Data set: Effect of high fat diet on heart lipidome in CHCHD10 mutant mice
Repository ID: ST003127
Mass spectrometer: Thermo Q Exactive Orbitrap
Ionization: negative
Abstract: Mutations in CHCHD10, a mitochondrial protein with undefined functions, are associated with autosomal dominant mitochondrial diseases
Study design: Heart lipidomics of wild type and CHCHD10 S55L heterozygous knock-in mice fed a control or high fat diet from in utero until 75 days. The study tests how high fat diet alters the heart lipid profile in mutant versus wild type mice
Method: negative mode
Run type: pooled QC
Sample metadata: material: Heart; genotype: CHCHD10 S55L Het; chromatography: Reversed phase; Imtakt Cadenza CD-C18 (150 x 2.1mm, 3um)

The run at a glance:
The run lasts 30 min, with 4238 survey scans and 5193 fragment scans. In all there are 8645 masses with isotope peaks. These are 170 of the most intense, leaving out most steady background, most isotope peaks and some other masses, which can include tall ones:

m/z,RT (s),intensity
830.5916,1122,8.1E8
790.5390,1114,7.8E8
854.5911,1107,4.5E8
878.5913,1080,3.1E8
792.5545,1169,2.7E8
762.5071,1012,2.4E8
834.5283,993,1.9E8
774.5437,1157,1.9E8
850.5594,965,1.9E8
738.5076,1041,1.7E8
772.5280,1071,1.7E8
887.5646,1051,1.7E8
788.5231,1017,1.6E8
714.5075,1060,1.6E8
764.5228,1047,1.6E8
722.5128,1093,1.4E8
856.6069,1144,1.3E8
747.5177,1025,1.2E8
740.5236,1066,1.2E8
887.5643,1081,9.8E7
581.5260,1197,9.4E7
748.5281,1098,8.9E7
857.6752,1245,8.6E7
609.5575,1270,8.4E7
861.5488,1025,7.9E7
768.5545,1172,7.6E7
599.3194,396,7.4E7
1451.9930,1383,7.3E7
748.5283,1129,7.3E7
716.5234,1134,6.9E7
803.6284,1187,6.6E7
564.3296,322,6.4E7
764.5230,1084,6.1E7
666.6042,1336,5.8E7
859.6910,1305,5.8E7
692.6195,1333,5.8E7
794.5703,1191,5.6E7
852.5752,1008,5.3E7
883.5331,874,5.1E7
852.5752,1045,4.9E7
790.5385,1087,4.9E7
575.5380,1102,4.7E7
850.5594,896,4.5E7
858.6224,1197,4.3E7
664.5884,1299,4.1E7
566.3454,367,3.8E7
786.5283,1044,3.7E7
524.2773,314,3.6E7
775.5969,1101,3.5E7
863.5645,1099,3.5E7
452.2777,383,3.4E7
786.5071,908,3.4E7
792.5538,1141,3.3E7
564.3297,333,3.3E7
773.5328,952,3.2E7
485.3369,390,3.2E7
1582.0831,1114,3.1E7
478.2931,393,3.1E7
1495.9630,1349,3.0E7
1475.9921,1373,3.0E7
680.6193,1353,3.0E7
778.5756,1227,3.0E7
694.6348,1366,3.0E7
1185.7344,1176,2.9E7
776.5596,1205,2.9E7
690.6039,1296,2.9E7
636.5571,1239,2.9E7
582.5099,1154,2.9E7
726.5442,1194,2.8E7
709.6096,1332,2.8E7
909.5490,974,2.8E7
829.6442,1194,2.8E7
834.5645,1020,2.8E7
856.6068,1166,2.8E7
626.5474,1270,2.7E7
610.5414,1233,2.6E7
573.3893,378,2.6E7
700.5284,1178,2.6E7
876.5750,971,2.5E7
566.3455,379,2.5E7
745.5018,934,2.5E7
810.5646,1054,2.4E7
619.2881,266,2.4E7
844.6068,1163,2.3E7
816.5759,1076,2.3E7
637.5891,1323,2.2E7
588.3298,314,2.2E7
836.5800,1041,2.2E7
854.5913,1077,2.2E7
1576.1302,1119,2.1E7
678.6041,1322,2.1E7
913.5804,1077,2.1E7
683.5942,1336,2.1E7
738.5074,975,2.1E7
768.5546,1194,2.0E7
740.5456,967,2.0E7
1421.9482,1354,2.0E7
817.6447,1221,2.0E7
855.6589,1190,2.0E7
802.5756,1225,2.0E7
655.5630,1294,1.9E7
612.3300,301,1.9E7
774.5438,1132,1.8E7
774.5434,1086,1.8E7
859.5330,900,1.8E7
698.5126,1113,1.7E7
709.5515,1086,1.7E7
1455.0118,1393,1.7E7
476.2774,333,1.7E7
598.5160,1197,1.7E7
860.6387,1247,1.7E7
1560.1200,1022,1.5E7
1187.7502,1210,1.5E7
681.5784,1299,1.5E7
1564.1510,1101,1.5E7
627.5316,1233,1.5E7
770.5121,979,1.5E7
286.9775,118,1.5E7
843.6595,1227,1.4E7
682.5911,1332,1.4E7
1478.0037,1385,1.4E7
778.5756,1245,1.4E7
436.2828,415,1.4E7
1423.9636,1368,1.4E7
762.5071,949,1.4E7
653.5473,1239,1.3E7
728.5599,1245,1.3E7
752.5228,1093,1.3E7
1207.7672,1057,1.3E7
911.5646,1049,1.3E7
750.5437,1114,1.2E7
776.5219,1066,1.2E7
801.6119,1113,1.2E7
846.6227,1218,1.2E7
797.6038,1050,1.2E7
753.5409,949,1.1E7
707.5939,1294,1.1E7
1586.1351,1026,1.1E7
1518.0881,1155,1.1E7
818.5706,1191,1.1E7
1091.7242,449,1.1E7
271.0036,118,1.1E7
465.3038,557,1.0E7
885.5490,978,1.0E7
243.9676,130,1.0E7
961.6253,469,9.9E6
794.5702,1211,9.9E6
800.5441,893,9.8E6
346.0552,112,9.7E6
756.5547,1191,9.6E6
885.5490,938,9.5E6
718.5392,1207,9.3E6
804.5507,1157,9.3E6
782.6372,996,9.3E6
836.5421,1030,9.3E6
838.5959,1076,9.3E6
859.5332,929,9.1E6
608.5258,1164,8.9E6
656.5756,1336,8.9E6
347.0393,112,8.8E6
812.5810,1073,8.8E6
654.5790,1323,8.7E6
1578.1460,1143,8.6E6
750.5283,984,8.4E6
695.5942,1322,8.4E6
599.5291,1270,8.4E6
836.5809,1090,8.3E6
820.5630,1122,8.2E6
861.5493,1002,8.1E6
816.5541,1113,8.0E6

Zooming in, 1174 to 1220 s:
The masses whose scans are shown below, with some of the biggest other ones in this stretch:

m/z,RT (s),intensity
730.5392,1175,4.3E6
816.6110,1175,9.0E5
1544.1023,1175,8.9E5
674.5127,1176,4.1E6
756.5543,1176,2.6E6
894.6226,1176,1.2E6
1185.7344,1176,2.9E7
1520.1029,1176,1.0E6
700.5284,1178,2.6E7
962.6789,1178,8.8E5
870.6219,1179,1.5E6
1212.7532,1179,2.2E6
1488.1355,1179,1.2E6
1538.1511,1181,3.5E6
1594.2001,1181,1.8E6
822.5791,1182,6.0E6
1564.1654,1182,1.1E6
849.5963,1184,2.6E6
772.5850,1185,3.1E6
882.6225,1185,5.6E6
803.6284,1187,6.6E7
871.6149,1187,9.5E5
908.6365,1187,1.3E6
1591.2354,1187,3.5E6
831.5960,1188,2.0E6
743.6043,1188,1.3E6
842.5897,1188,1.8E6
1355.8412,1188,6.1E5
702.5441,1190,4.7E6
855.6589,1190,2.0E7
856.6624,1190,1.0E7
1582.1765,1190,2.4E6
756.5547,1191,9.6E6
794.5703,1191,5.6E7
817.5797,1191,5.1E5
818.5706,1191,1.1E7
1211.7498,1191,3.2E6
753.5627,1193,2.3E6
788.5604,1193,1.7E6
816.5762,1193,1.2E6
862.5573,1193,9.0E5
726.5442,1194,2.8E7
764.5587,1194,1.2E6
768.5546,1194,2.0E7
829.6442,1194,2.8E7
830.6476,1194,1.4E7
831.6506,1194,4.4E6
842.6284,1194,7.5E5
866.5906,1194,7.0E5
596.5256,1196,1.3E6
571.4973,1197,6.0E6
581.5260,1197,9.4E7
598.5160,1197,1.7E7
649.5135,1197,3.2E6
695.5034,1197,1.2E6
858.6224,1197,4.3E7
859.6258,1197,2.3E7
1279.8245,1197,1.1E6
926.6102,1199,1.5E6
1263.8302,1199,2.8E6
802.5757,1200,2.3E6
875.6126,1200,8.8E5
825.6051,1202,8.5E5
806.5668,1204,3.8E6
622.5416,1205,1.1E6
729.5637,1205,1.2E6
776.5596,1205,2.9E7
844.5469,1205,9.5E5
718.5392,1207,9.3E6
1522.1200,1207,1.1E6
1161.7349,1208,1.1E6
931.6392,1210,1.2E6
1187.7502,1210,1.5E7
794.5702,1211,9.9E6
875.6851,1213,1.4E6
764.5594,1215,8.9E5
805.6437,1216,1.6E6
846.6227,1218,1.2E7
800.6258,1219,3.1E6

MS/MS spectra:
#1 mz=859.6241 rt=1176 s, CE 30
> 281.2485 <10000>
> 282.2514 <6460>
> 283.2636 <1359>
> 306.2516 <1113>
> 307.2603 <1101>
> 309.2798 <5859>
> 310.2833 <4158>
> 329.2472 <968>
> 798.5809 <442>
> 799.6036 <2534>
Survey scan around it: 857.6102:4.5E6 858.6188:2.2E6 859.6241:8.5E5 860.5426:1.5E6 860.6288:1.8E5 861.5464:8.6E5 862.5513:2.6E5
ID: Probably PC 38:2, C46H88NO8P, as [M+HCOO]-. What was isolated is the M+1 isotope of that ion. Estimated probability 0.82.

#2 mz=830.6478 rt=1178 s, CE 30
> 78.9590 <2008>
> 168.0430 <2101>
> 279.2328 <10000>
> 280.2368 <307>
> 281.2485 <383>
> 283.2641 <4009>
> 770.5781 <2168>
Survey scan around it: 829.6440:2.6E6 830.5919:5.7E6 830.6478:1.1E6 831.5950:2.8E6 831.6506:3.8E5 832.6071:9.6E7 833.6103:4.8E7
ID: [M+HCOO]- of SM 40:2;O2, C45H89N2O6P. What was isolated is the M+1 isotope of that ion. Estimated probability 0.92. The spectrum may be mixed.

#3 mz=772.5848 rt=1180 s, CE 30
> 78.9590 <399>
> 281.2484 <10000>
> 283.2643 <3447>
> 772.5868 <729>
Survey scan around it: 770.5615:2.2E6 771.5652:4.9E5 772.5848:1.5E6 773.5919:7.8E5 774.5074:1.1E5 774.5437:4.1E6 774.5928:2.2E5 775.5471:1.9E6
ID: Likely formula C43H84NO8P ([M-H]-, ion C43H83NO8P-). Estimated probability 0.99. Class: Glycerophospholipids.
Peak formulas, by exact mass:
  m/z 281.2484 C18H33O2-
  m/z 283.2643 C18H35O2-
  m/z 772.5868 precursor
Candidates for C43H84NO8P [M-H]-, with the chance of each:
  7% PE-NMe2(18:1(11Z)/18:0), CCCCCCC=CCCCCCCCCCC(=O)OCC(COP(=O)(O)OCCN(C)C)OC(=O)CCCCCCCCCCCCCCCCC
  4% CCCCCCCCC=CCCCCCCCC(=O)OC(COC(=O)CCCCCCCCCCCCCCCCC)COP(=O)([O-])OC[N+](C)(C)C
  89% not listed

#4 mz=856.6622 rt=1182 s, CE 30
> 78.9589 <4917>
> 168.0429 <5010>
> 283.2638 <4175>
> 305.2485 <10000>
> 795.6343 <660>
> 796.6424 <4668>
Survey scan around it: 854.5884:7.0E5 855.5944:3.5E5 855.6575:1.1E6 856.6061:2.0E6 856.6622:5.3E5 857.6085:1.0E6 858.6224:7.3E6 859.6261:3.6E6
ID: Probably SM 42:3;O2, C47H91N2O6P, as [M+HCOO]-. What was isolated is the M+1 isotope of that ion. Estimated probability 0.89. The spectrum may be mixed.

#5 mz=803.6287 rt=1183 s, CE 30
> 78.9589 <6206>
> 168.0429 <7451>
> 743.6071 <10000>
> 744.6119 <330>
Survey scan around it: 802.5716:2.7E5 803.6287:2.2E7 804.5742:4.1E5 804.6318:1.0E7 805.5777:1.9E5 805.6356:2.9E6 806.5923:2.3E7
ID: Lipid: SM 38:1;O2 (C43H87N2O6P, [M+HCOO]-).
Peak formulas, by exact mass:
  m/z 78.9589 O3P-
  m/z 168.0429 C4H11NO4P-
  m/z 743.6071 C42H84N2O6P- (loss of C2H4O2)

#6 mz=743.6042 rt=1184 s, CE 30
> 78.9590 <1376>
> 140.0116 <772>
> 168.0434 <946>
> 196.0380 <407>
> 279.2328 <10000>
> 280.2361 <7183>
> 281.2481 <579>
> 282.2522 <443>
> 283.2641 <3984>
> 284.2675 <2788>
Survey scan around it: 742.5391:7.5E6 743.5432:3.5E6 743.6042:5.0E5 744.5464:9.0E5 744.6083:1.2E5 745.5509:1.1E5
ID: Comes out with scan 5, whose fragments include this mass, so it may be a piece broken off in the ion source. Without that clue: Tentative composition C42H84N2O6P-. This ion alone may not settle the call. Estimated probability 0.81. The spectrum may be mixed.
Peak formulas, by exact mass:
  m/z 78.9590 O3P-
  m/z 140.0116 C2H7NO4P-
  m/z 168.0434 C4H11NO4P-
  m/z 196.0380 C5H11NO5P-
  m/z 279.2328 C18H31O2-
  m/z 281.2481 C18H33O2-
  m/z 283.2641 C18H35O2-

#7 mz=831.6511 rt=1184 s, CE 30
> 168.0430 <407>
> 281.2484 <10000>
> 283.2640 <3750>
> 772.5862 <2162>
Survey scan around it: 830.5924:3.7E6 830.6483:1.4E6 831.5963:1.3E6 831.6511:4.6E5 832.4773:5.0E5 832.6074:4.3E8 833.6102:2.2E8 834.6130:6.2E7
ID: Tentative composition C54H87O6-. The spectrum may be mixed.
Peak formulas, by exact mass:
  m/z 281.2484 C18H33O2-
  m/z 283.2640 C18H35O2-

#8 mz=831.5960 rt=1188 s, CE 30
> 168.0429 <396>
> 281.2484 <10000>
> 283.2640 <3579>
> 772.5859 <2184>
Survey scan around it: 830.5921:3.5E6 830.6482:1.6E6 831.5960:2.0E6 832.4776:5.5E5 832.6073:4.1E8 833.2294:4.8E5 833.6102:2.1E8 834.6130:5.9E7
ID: Probably PC 36:2, C44H84NO8P, as [M+HCOO]-. What was isolated is the M+1 isotope of that ion. Estimated probability 0.76.

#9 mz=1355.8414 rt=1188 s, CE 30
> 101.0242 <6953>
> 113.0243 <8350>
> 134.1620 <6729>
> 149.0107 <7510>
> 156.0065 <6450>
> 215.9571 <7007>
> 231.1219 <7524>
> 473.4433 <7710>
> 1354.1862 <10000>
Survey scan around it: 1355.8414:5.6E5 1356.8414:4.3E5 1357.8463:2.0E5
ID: Tentative composition C67H123N2O25-.

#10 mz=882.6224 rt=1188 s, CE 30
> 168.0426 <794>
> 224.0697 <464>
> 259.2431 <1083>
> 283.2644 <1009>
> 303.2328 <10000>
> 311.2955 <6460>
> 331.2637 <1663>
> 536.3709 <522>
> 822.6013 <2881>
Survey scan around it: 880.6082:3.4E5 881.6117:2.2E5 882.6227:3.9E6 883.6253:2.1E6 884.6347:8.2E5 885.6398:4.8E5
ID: The fragments point to phosphatidylcholine: PC 20:0_20:4, C48H88NO8P, [M+HCOO]-.
Peak formulas, by exact mass:
  m/z 168.0426 C4H11NO4P-
  m/z 224.0697 C7H15NO5P-
  m/z 259.2431 C19H31-
  m/z 283.2644 C18H35O2-
  m/z 303.2328 C20H31O2-
  m/z 311.2955 C20H39O2-
  m/z 331.2637 C22H35O2-
  m/z 536.3709 C27H55NO7P-
  m/z 822.6013 C47H85NO8P- (loss of C2H4O2)

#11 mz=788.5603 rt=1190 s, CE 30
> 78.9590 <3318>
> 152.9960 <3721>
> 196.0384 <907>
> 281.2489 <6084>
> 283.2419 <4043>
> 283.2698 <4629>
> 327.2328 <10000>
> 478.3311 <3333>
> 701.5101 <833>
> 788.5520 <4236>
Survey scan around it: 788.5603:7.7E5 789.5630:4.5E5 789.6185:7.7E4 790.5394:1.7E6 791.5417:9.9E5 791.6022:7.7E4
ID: Tentative composition C46H79NO7P-. This spectrum alone may not be enough to confirm it. Estimated probability 0.72.
Peak formulas, by exact mass:
  m/z 78.9590 O3P-
  m/z 152.9960 C3H6O5P-
  m/z 196.0384 C5H11NO5P-
  m/z 281.2489 C18H33O2-
  m/z 327.2328 C22H31O2-
  m/z 788.5520 precursor

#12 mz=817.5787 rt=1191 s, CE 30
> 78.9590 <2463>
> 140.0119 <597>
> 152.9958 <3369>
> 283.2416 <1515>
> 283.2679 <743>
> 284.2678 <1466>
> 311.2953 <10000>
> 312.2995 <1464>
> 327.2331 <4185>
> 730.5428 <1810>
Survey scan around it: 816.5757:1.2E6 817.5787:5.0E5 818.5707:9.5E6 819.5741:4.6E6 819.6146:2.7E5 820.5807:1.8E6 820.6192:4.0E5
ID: Probably PS 38:1, C44H84NO10P, as [M-H]-. What was isolated is the M+1 isotope of that ion. Estimated probability 0.80.

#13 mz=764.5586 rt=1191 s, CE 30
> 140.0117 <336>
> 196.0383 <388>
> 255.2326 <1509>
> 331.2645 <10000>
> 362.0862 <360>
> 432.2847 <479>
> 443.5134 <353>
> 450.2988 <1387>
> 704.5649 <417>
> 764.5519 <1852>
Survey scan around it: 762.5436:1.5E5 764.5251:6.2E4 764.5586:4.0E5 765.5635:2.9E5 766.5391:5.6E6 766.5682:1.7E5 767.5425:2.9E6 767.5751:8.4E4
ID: Likely formula C44H80NO7P ([M-H]-, ion C44H79NO7P-). Estimated probability 0.97. Class: Glycerophospholipids.
Peak formulas, by exact mass:
  m/z 255.2326 C16H31O2-
  m/z 331.2645 C22H35O2-
  m/z 450.2988 C22H45NO6P-
  m/z 764.5519 precursor

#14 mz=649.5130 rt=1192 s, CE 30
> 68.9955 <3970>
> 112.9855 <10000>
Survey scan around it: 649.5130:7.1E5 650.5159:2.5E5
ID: Ion formula C36H70N2NaO6-; adduct and structure open. This ion alone may not settle the call. Estimated probability 0.93.
Peak formulas, by exact mass:
  m/z 68.9955 CH2NaO2-
  m/z 112.9855 C2H2NaO4-

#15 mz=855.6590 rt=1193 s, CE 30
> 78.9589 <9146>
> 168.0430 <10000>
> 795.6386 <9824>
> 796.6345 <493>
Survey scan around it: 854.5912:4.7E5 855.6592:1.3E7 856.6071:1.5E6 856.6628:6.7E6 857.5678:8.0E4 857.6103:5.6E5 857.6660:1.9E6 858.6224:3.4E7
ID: SM 42:3;O2, C47H91N2O6P, [M+HCOO]-; sphingomyelin by its class-specific fragments. Only the total of carbons and double bonds is known.
Peak formulas, by exact mass:
  m/z 78.9589 O3P-
  m/z 168.0430 C4H11NO4P-
  m/z 795.6386 C46H88N2O6P- (loss of C2H4O2)

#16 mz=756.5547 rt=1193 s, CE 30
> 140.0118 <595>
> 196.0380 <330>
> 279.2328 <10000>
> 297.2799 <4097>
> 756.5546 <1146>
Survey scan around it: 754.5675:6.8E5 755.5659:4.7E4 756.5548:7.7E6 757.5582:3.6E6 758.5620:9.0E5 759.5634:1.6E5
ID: Fragments are those of a phosphatidylethanolamine. Mass fits PE 18:2_19:0, C42H80NO8P, as [M-H]-. Chain lengths come from the fragments; sn-positions and double-bond positions are open.
Peak formulas, by exact mass:
  m/z 140.0118 C2H7NO4P-
  m/z 279.2328 C18H31O2-
  m/z 297.2799 C19H37O2-
  m/z 756.5546 precursor

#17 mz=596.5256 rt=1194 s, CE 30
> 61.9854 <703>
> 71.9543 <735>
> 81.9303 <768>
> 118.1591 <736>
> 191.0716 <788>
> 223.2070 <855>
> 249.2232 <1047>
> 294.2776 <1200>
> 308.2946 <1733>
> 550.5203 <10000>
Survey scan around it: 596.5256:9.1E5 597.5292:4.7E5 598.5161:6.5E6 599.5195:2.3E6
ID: Ion formula C36H70NO5-; adduct and structure open. Estimated probability 1.00. Class: Sphingolipids.
Peak formulas, by exact mass:
  m/z 191.0716 C11H11O3-
  m/z 223.2070 C15H27O-
  m/z 249.2232 C17H29O-
  m/z 550.5203 C35H68NO3- (loss of CH2O2)

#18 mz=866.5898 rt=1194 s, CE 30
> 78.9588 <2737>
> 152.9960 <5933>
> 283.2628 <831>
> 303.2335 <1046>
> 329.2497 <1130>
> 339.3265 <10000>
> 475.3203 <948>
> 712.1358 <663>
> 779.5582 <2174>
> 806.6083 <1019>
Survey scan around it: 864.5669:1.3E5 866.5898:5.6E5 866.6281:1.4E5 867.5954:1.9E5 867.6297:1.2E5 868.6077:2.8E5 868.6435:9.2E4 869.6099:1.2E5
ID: Fragments are those of a phosphatidylserine. Mass fits PS 20:4_22:0, C48H86NO10P, as [M-H]-. Chain lengths come from the fragments; sn-positions and double-bond positions are open.
Peak formulas, by exact mass:
  m/z 78.9588 O3P-
  m/z 152.9960 C3H6O5P-
  m/z 303.2335 C20H31O2-
  m/z 339.3265 C22H43O2-
  m/z 779.5582 C45H80O8P- (loss of C3H5NO2)

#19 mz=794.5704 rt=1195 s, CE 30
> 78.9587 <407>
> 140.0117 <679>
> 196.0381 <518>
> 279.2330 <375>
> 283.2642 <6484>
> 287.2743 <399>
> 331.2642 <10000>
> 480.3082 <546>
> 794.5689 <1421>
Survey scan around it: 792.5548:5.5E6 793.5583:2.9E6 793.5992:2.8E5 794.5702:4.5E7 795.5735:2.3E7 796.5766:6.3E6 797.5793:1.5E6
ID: Level 3: PE 18:0_22:4 | C45H82NO8P | [M-H]-.
Peak formulas, by exact mass:
  m/z 78.9587 O3P-
  m/z 140.0117 C2H7NO4P-
  m/z 196.0381 C5H11NO5P-
  m/z 283.2642 C18H35O2-
  m/z 331.2642 C22H35O2-
  m/z 480.3082 C23H47NO7P-
  m/z 794.5689 precursor

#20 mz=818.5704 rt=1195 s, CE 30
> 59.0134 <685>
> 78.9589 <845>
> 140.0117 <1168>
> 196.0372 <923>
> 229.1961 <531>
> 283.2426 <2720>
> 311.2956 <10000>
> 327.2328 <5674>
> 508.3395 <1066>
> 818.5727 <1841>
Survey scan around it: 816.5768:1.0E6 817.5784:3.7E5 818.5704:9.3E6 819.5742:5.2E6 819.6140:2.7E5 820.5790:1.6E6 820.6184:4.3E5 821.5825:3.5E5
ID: Lipid: PE 20:0_22:6 (C47H82NO8P, [M-H]-).
Peak formulas, by exact mass:
  m/z 59.0134 C2H3O2-
  m/z 78.9589 O3P-
  m/z 140.0117 C2H7NO4P-
  m/z 196.0372 C5H11NO5P-
  m/z 229.1961 C17H25-
  m/z 283.2426 C21H31-
  m/z 311.2956 C20H39O2-
  m/z 327.2328 C22H31O2-
  m/z 508.3395 C25H51NO7P-
  m/z 818.5727 precursor

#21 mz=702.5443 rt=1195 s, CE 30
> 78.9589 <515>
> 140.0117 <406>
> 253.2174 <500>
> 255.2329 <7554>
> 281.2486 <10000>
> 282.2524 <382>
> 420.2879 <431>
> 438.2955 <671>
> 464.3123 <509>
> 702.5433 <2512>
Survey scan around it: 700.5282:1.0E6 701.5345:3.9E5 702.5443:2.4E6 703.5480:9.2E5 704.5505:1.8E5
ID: Likely formula C39H78NO7P ([M-H]-, ion C39H77NO7P-). Estimated probability 0.98. Class: Glycerophospholipids.
Peak formulas, by exact mass:
  m/z 78.9589 O3P-
  m/z 140.0117 C2H7NO4P-
  m/z 253.2174 C16H29O2-
  m/z 255.2329 C16H31O2-
  m/z 281.2486 C18H33O2-
  m/z 420.2879 C21H43NO5P-
  m/z 702.5433 precursor

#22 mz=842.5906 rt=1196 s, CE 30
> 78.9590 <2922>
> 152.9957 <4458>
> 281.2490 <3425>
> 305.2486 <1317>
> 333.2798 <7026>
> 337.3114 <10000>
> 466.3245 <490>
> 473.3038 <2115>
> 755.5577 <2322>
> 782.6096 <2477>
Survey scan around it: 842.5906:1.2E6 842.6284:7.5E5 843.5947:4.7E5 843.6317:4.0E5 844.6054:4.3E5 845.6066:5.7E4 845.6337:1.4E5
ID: Level 3: PS 18:1_22:1 | C46H86NO10P | [M-H]-. Chain lengths come from the fragments; sn-positions and double-bond positions are open.
Peak formulas, by exact mass:
  m/z 78.9590 O3P-
  m/z 152.9957 C3H6O5P-
  m/z 281.2490 C18H33O2-
  m/z 305.2486 C20H33O2-
  m/z 333.2798 C22H37O2-
  m/z 337.3114 C22H41O2-
  m/z 473.3038 C25H46O6P-
  m/z 755.5577 C43H80O8P- (loss of C3H5NO2)

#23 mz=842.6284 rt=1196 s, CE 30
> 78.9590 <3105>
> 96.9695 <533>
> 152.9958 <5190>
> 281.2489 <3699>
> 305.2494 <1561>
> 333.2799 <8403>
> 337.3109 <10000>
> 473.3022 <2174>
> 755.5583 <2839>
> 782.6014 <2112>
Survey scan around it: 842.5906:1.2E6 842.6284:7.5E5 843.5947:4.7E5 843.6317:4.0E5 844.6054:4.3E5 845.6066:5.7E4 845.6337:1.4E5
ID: Tentatively the lipid PC O-38:3 (C46H88NO7P, [M+HCOO]-). Estimated probability 0.53. The spectrum may be mixed.
Peak formulas, by exact mass:
  m/z 78.9590 O3P-
  m/z 96.9695 H2O4P-
  m/z 152.9958 C3H6O5P-
  m/z 281.2489 C18H33O2-
  m/z 305.2494 C20H33O2-
  m/z 333.2799 C22H37O2-
  m/z 337.3109 C22H41O2-
  m/z 473.3022 C25H46O6P-
  m/z 755.5583 C43H80O8P- (loss of C4H9NO)

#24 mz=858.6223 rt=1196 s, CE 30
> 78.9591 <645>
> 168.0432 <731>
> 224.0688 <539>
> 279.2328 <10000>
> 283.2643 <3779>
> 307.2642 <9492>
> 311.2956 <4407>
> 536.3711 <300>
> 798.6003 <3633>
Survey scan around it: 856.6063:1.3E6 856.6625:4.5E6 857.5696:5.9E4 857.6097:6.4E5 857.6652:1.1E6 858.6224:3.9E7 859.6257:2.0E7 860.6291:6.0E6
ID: Level 3: PC 38:2 | C46H88NO8P | [M+HCOO]-. Sum composition; the individual chains are not resolved.
Peak formulas, by exact mass:
  m/z 78.9591 O3P-
  m/z 168.0432 C4H11NO4P-
  m/z 224.0688 C7H15NO5P-
  m/z 279.2328 C18H31O2-
  m/z 283.2643 C18H35O2-
  m/z 307.2642 C20H35O2-
  m/z 311.2956 C20H39O2-
  m/z 798.6003 C45H85NO8P- (loss of C2H4O2)

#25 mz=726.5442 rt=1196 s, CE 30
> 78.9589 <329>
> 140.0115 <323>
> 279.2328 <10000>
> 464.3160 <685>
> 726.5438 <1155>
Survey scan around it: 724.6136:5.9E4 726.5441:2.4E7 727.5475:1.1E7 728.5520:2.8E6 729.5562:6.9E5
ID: Likely formula C41H78NO7P ([M-H]-, ion C41H77NO7P-). Estimated probability 0.99. Class: Glycerophospholipids.
Peak formulas, by exact mass:
  m/z 279.2328 C18H31O2-
  m/z 726.5438 precursor

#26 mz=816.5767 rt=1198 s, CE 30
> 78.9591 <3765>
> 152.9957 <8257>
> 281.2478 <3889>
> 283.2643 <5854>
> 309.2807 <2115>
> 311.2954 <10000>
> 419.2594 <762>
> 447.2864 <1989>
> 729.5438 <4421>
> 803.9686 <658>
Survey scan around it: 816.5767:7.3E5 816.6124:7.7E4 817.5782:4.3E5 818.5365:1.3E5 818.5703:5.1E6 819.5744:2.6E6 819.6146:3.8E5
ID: Lipid: PS 38:1 (C44H84NO10P, [M-H]-).
Peak formulas, by exact mass:
  m/z 78.9591 O3P-
  m/z 152.9957 C3H6O5P-
  m/z 281.2478 C18H33O2-
  m/z 283.2643 C18H35O2-
  m/z 309.2807 C20H37O2-
  m/z 311.2954 C20H39O2-
  m/z 419.2594 C28H35O3-
  m/z 447.2864 C23H44O6P-
  m/z 729.5438 C41H78O8P- (loss of C3H5NO2)

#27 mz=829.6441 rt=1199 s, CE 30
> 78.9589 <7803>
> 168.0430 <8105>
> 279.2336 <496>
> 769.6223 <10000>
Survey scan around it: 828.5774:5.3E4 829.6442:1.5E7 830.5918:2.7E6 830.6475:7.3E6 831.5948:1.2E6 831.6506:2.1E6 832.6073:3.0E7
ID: Fragments are those of a sphingomyelin. Mass fits SM 40:2;O2, C45H89N2O6P, as [M+HCOO]-.
Peak formulas, by exact mass:
  m/z 78.9589 O3P-
  m/z 168.0430 C4H11NO4P-
  m/z 279.2336 C18H31O2-
  m/z 769.6223 C44H86N2O6P- (loss of C2H4O2)

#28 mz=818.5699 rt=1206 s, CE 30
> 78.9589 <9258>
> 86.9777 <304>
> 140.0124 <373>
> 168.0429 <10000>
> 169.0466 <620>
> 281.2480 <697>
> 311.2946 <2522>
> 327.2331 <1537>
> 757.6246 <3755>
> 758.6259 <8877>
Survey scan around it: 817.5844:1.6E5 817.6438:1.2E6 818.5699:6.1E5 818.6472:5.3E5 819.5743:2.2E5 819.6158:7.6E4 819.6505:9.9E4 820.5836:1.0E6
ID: The fragments point to phosphatidylethanolamine: PE 20:0_22:6, C47H82NO8P, [M-H]-. Chain lengths come from the fragments; sn-positions and double-bond positions are open.
Peak formulas, by exact mass:
  m/z 78.9589 O3P-
  m/z 168.0429 C4H11NO4P-
  m/z 281.2480 C18H33O2-
  m/z 311.2946 C20H39O2-
  m/z 327.2331 C22H31O2-

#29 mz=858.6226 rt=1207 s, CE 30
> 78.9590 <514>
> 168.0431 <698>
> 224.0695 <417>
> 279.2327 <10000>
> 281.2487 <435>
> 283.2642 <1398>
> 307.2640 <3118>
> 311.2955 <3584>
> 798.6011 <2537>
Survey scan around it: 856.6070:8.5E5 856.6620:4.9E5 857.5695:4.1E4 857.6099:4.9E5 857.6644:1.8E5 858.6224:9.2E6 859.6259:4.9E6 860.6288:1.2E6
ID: phosphatidylcholine; PC 38:2; C46H88NO8P; [M+HCOO]-.
Peak formulas, by exact mass:
  m/z 78.9590 O3P-
  m/z 168.0431 C4H11NO4P-
  m/z 224.0695 C7H15NO5P-
  m/z 279.2327 C18H31O2-
  m/z 281.2487 C18H33O2-
  m/z 283.2642 C18H35O2-
  m/z 307.2640 C20H35O2-
  m/z 311.2955 C20H39O2-
  m/z 798.6011 C45H85NO8P- (loss of C2H4O2)

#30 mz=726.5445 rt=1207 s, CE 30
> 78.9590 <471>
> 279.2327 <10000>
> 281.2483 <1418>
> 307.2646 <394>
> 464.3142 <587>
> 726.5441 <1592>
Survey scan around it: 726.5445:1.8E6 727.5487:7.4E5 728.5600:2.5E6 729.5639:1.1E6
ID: Likely formula C41H78NO7P ([M-H]-, ion C41H77NO7P-). Estimated probability 0.96. Class: Glycerophospholipids.
Peak formulas, by exact mass:
  m/z 78.9590 O3P-
  m/z 279.2327 C18H31O2-
  m/z 281.2483 C18H33O2-
  m/z 464.3142 C23H47NO6P-
  m/z 726.5441 precursor

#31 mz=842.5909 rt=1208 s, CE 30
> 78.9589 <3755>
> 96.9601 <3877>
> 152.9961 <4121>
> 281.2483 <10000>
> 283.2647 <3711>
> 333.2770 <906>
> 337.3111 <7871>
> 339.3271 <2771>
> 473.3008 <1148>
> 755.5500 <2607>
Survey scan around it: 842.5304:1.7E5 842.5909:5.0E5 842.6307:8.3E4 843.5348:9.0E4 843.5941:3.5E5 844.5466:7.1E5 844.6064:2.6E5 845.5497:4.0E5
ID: Likely formula C46H86NO10P ([M-H]-, ion C46H85NO10P-). Estimated probability 0.91. Class: Glycerophospholipids.
Peak formulas, by exact mass:
  m/z 78.9589 O3P-
  m/z 152.9961 C3H6O5P-
  m/z 281.2483 C18H33O2-
  m/z 283.2647 C18H35O2-
  m/z 337.3111 C22H41O2-
  m/z 339.3271 C22H43O2-

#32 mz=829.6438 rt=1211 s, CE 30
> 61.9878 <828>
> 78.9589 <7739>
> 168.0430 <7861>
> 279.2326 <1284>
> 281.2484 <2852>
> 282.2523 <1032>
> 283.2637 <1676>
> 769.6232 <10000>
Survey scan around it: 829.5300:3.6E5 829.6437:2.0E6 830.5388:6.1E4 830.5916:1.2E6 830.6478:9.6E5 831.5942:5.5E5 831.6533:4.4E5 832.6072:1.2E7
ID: Level 3: SM 40:2;O2 | C45H89N2O6P | [M+HCOO]-.
Peak formulas, by exact mass:
  m/z 78.9589 O3P-
  m/z 168.0430 C4H11NO4P-
  m/z 279.2326 C18H31O2-
  m/z 281.2484 C18H33O2-
  m/z 283.2637 C18H35O2-
  m/z 769.6232 C44H86N2O6P- (loss of C2H4O2)

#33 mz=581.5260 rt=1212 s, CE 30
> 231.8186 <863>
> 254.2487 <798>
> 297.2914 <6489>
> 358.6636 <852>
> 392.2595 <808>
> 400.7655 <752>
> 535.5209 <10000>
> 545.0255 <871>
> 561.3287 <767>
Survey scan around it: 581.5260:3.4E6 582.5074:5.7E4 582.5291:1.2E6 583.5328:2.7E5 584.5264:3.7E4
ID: Ion formula C35H69N2O4-; adduct and structure open. Estimated probability 0.97. Class: Fatty Acyls.
Peak formulas, by exact mass:
  m/z 254.2487 C16H32NO-
  m/z 297.2914 C18H37N2O-
  m/z 535.5209 C34H67N2O2- (loss of CH2O2)

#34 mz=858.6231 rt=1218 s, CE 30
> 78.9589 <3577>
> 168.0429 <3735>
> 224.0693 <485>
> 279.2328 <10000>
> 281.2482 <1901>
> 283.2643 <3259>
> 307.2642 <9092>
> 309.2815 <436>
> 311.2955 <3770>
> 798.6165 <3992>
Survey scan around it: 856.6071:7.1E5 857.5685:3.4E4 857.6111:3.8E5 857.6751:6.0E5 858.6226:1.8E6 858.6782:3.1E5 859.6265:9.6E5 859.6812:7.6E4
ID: [M+HCOO]- of PC 38:2, C46H88NO8P. Estimated probability 0.97.
Peak formulas, by exact mass:
  m/z 78.9589 O3P-
  m/z 168.0429 C4H11NO4P-
  m/z 224.0693 C7H15NO5P-
  m/z 279.2328 C18H31O2-
  m/z 281.2482 C18H33O2-
  m/z 283.2643 C18H35O2-
  m/z 307.2642 C20H35O2-
  m/z 311.2955 C20H39O2-
  m/z 798.6165 C46H87O8P-•

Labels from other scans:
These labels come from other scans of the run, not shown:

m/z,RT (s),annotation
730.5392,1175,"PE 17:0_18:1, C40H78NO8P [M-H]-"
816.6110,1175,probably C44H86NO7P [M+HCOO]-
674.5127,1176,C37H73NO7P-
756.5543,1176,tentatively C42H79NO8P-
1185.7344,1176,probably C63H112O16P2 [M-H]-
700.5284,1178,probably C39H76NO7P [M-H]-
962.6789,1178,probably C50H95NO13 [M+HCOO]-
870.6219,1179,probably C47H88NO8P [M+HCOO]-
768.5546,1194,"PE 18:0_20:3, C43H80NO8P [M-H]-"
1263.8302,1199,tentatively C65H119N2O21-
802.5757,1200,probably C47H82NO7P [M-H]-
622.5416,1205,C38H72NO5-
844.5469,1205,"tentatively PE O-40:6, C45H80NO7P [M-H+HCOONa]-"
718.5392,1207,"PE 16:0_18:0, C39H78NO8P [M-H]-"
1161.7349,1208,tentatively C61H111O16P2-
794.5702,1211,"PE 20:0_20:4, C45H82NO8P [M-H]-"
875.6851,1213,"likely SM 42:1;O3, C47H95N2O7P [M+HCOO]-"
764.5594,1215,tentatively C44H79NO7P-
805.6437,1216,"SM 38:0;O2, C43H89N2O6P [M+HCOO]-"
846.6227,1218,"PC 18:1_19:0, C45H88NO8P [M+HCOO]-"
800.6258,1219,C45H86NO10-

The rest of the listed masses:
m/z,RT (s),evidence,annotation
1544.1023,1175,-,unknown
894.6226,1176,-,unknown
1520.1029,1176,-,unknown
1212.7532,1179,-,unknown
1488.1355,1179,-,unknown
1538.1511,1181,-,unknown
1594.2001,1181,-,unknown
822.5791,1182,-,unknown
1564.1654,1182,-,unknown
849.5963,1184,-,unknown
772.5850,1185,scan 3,probably C43H84NO8P [M-H]-
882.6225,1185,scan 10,"PC 20:0_20:4, C48H88NO8P [M+HCOO]-"
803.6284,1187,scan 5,"SM 38:1;O2, C43H87N2O6P [M+HCOO]-"
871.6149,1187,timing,probably [M+HCOO+HCOONa]- of the molecule that gives 803.6284 (SM 38:1;O2)
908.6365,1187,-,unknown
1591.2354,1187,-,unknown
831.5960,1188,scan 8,perhaps an isotope peak of C45H85NO10P-
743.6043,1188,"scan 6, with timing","C42H84N2O6P-, probably an in-source fragment of the molecule that gives 803.6284 (SM 38:1;O2)"
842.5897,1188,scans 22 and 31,"PS 18:1_22:1, C46H86NO10P [M-H]-"
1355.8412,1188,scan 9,tentatively C67H123N2O25-
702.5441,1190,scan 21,probably C39H78NO7P [M-H]-
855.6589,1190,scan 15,"SM 42:3;O2, C47H91N2O6P [M+HCOO]-"
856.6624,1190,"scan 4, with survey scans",probably an isotope peak of 855.6589
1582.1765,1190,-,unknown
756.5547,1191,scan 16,"PE 18:2_19:0, C42H80NO8P [M-H]-"
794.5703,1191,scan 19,"PE 18:0_22:4, C45H82NO8P [M-H]-"
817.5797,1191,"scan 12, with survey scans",probably an isotope peak of 816.5762
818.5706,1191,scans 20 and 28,"PE 20:0_22:6, C47H82NO8P [M-H]-"
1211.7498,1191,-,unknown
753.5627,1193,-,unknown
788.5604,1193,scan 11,tentatively C46H79NO7P-
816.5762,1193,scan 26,"PS 38:1, C44H84NO10P [M-H]-"
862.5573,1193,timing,probably [M-H+HCOONa]- of the molecule that gives 794.5703 (PE 18:0_22:4)
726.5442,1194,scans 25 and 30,probably C41H78NO7P [M-H]-
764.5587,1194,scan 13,probably C44H80NO7P [M-H]-
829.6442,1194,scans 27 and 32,"SM 40:2;O2, C45H89N2O6P [M+HCOO]-"
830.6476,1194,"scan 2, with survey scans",probably an isotope peak of 829.6442
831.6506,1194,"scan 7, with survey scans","probably an isotope peak of 829.6442, and not the ion that its scan alone suggests"
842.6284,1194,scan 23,"tentatively PC O-38:3, C46H88NO7P [M+HCOO]- (the spectrum may be mixed)"
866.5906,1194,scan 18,"PS 20:4_22:0, C48H86NO10P [M-H]-"
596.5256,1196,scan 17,C36H70NO5-
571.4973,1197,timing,probably [M+Cl]- of the molecule that gives 581.5260 (C34H68N2O2)
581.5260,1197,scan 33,"C35H69N2O4-, which with 571.4973, 598.5160 and 649.5135 fits [M+HCOO]- of C34H68N2O2"
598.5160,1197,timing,probably [M+NO3]- of the molecule that gives 581.5260 (C34H68N2O2)
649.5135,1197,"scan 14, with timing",probably [M+HCOO+HCOONa]- of the molecule that gives 581.5260 (C34H68N2O2)
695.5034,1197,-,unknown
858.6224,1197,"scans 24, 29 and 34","PC 38:2, C46H88NO8P [M+HCOO]-"
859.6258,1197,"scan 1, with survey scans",probably an isotope peak of 858.6224
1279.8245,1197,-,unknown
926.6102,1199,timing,probably [M+HCOO+HCOONa]- of the molecule that gives 858.6224 (PC 38:2)
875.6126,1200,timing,probably [M+NO3]- of the molecule that gives 858.6224 (PC 38:2)
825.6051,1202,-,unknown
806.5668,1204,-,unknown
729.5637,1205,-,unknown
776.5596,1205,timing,probably [M-H]- of the molecule that gives 844.5469 (tentatively PE O-40:6)
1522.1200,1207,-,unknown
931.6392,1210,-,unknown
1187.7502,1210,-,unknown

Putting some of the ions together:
- At 1187 s, 3 masses probably come from one molecule, SM 38:1;O2 (C43H87N2O6P): 803.6284 [M+HCOO]-, 871.6149 [M+HCOO+HCOONa]- and 743.6043 fragment.
- At 1191 s, 2 masses probably come from one molecule, PE 18:0_22:4 (C45H82NO8P): 794.5703 [M-H]- and 862.5573 [M-H+HCOONa]-.
- At 1197 s, 3 masses probably come from one molecule, PC 38:2 (C46H88NO8P): 858.6224 [M+HCOO]-, 875.6126 [M+NO3]- and 926.6102 [M+HCOO+HCOONa]-.
- At 1197 s, 4 masses probably come from one molecule, C34H68N2O2: 581.5260 [M+HCOO]-, 571.4973 [M+Cl]-, 598.5160 [M+NO3]- and 649.5135 [M+HCOO+HCOONa]-.
- At 1205 s, 2 masses probably come from one molecule, tentatively PE O-40:6 (C45H80NO7P): 844.5469 [M-H+HCOONa]- and 776.5596 [M-H]-.